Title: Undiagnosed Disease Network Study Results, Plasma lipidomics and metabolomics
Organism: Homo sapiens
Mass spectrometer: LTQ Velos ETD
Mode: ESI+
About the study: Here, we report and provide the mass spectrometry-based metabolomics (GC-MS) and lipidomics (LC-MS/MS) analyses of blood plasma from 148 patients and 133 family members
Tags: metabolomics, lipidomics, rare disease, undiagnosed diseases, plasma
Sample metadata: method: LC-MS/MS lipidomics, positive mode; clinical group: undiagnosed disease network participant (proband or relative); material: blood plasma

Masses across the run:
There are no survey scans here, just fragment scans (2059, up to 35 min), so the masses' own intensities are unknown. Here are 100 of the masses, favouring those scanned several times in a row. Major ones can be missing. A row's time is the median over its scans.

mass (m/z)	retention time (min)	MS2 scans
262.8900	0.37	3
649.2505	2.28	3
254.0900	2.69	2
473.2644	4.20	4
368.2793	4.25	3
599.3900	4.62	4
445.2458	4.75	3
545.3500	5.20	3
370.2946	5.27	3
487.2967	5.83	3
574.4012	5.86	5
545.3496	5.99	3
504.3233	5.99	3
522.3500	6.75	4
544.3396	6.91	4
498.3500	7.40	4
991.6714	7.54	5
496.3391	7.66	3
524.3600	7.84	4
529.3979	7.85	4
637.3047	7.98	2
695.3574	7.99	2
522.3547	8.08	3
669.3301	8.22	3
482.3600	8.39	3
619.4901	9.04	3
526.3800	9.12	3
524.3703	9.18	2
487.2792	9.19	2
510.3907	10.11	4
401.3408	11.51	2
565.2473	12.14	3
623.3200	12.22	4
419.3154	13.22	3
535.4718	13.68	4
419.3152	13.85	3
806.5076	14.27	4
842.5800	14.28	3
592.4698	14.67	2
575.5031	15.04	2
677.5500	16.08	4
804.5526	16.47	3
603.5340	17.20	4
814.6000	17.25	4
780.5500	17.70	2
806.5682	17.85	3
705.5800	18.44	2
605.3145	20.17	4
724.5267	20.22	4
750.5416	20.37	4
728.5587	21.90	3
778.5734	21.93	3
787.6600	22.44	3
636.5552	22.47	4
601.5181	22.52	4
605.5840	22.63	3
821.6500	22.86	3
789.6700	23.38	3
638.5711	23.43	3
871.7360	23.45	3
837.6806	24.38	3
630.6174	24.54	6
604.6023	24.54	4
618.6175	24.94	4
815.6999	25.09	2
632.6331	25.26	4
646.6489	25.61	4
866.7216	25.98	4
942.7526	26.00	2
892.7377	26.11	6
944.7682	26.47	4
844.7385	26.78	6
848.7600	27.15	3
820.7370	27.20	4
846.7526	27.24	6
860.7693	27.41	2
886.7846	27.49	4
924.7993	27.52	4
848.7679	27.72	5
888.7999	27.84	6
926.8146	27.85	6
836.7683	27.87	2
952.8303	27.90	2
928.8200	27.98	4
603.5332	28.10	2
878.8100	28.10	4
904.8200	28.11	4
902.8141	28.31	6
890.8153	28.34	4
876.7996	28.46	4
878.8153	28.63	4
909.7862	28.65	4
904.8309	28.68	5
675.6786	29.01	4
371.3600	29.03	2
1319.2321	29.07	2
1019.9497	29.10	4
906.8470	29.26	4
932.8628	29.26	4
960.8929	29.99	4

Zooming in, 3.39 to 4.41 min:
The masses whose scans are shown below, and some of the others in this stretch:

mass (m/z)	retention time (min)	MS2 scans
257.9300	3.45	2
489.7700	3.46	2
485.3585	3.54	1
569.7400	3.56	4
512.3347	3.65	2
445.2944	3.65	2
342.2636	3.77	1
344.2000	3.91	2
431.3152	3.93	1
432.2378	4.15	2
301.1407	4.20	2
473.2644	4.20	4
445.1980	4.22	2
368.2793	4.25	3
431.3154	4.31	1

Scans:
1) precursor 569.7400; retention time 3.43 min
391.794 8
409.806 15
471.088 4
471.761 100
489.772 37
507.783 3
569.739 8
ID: Likely inorganic or metal-containing ion. (p = 0.80)

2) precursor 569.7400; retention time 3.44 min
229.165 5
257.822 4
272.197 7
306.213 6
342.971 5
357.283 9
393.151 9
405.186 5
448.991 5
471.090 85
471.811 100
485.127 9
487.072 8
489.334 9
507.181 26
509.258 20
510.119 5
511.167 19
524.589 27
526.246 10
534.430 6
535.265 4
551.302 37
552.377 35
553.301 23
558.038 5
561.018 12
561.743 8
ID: Likely inorganic or metal-containing ion. This scan alone may not settle the call. (p = 0.78)

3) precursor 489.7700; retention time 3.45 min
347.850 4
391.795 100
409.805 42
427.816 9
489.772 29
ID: Likely inorganic or metal-containing ion. (p = 0.80)

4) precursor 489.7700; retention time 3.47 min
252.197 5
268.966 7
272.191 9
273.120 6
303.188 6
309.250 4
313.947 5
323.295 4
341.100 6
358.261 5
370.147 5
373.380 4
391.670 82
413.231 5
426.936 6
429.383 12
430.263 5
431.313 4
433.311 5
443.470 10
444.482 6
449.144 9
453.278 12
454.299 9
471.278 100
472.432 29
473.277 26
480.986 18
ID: Likely inorganic or metal-containing ion. This scan alone may not settle the call. (p = 0.78)

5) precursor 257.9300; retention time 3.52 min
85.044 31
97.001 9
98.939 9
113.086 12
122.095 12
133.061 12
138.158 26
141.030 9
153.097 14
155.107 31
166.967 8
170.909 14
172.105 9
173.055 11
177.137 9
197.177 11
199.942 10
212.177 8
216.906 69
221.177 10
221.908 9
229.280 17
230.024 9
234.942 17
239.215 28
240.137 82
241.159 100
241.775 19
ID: Not annotated.

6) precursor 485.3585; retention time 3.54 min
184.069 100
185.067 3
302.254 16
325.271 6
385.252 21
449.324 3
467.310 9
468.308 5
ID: Ion C26H49N2O6+, likely [M+H]+ of C26H48N2O6; structure open. This scan alone may not settle the call. (p = 0.88).
Structure candidates for C26H48N2O6 [M+H]+, most likely first:
CC1(C)CC(OC(=O)CCC(=O)OC2CC(C)(C)N(CCO)C(C)(C)C2)CC(C)(C)N1CCO, p=40%
CCON1C(C)(C)CC(OC(=O)CCC(=O)OC2CC(C)(C)N(OCC)C(C)(C)C2)CC1(C)C, p=4%
not listed, p=56%

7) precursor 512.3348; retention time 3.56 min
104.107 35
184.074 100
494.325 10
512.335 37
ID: Tentatively the lipid LPC 16:0;O (C24H50NO8P, [M+H]+). (p = 0.99).
Annotated peaks:
512.335 C24H51NO8P+ precursor
494.325 C24H49NO7P+ loss of H2O
184.074 C5H15NO4P+
104.107 C5H14NO+

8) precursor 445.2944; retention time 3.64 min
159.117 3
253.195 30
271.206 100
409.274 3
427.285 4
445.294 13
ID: Ion C27H41O5+, likely [M+H]+ of C27H40O5; structure open. (p = 0.98).
Annotated peaks:
445.294 C27H41O5+ precursor
271.206 C19H27O+ loss of C8H14O4
253.195 C19H25+ loss of C8H16O5

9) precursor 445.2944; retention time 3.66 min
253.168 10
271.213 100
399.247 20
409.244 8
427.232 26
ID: The ion is C27H41O5+. This scan alone may not settle the call. Some main peaks are unassigned, so the spectrum may be mixed.

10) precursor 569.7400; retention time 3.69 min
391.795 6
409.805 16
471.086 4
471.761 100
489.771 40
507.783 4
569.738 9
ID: Likely inorganic or metal-containing ion. (p = 0.80)

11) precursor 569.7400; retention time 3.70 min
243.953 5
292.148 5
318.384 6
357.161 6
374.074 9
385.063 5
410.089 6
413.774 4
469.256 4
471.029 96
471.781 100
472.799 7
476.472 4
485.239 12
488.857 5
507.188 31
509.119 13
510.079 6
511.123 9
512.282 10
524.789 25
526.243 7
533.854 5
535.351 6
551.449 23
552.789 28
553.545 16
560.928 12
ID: Likely inorganic or metal-containing ion. This scan alone may not settle the call. (p = 0.78)

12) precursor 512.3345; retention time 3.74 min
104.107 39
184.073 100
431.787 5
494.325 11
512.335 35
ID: Tentatively the lipid LPC 16:0;O (C24H50NO8P, [M+H]+). (p = 0.99).
Annotated peaks:
512.335 C24H51NO8P+ precursor
494.325 C24H49NO7P+ loss of H2O
184.073 C5H15NO4P+
104.107 C5H14NO+

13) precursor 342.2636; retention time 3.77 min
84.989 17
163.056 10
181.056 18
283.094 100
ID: Best ion formula, uncertain: C19H36NO4+. This scan alone may not settle the call. Some main peaks are unassigned, so the spectrum may be mixed.

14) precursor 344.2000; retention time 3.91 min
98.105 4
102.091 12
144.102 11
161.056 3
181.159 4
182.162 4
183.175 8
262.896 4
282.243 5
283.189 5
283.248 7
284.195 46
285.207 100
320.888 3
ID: Fragments with one fitting formula: 144.102 C7H14NO2+, 102.091 C5H12NO+.

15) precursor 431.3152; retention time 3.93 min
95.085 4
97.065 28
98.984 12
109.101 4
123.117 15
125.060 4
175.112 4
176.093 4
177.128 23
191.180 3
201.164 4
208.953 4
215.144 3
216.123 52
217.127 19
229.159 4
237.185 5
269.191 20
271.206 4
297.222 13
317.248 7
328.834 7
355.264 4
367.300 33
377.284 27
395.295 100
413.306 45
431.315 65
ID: Likely CC(CCCC(C)C1CCC2C3C(O)CC4=CC(=O)CCC4(C)C3CCC12C)C(=O)O (C27H42O4, [M+H]+). (p = 0.85).
Annotated peaks:
431.315 C27H43O4+ precursor
413.306 C27H41O3+ loss of H2O
395.295 C27H39O2+ loss of 2 H2O
377.284 C27H37O+ loss of 3 H2O
367.300 C26H39O+ loss of CH2O2 + H2O
317.248 C21H33O2+ loss of C6H10O2
297.222 C21H29O+ loss of C6H14O3
271.206 C19H27O+ loss of C8H16O3
269.191 C19H25O+ loss of C8H18O3
237.185 C15H25O2+ loss of C12H18O2
177.128 C12H17O+
175.112 C12H15O+
123.117 C9H15+
97.065 C6H9O+
95.085 C7H11+
Structure candidates for C27H42O4 [M+H]+, most likely first:
CC(CCCC(C)C1CCC2C3C(O)CC4=CC(=O)CCC4(C)C3CCC12C)C(=O)O, p=85%
CC(CCCC(C)C1C(O)CC2C3CC=C4CC(=O)CCC4(C)C3CCC21C)C(=O)O, p=3%
not listed, p=12%

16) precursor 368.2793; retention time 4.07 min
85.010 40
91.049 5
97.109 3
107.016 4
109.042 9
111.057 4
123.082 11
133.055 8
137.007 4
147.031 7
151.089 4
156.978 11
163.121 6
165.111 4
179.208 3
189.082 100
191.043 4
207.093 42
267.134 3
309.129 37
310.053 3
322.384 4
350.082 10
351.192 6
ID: Best ion formula, uncertain: C21H38NO4+. This scan alone may not settle the call. Some main peaks are unassigned, so the spectrum may be mixed.

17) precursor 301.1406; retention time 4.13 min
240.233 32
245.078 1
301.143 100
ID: The ion is C16H22NaO4+. Another ion of the same compound would help confirm this.

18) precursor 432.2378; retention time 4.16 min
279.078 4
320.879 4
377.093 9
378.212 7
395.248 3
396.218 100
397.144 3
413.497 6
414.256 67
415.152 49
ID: Best ion formula, uncertain: C24H34NO6+. Some main peaks are unassigned, so the spectrum may be mixed.

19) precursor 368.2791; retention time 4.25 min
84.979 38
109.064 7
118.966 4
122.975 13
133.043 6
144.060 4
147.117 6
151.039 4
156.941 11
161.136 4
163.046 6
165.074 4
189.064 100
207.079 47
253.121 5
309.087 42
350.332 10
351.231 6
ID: Best ion formula, uncertain: C21H38NO4+. Some main peaks are unassigned, so the spectrum may be mixed.

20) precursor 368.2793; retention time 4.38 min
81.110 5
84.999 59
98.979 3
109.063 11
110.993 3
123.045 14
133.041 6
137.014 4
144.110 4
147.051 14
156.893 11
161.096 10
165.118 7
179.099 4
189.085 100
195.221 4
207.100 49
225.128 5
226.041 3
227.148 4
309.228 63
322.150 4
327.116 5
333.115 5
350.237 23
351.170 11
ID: The ion is C21H38NO4+. This scan alone may not settle the call. Some main peaks are unassigned, so the spectrum may be mixed.

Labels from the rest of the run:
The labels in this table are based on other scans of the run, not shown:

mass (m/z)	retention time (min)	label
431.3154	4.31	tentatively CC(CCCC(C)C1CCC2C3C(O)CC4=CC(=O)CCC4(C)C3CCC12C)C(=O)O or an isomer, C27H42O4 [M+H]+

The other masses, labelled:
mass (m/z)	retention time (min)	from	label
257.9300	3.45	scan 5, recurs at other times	not assigned (perhaps background, or a peak's tail)
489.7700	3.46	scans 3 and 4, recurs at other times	probably an inorganic or metal-containing ion (perhaps background, or a peak's tail)
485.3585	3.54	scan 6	probably C26H48N2O6 [M+H]+
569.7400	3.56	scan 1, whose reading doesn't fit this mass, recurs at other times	not assigned (perhaps background, or a peak's tail)
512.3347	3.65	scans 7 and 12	tentatively LPC 16:0;O, C24H50NO8P [M+H]+
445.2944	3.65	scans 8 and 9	probably C27H40O5 [M+H]+
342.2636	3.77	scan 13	tentatively C19H36NO4+ (the spectrum may be mixed)
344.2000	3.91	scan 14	not assigned
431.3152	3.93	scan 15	likely CC(CCCC(C)C1CCC2C3C(O)CC4=CC(=O)CCC4(C)C3CCC12C)C(=O)O, C27H42O4 [M+H]+
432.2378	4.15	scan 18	tentatively C24H34NO6+ (the spectrum may be mixed)
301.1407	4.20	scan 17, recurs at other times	probably C16H22NaO4+ (perhaps background, or a peak's tail)
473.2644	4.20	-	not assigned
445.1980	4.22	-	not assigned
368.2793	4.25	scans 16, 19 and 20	tentatively C21H38NO4+ (the spectrum may be mixed)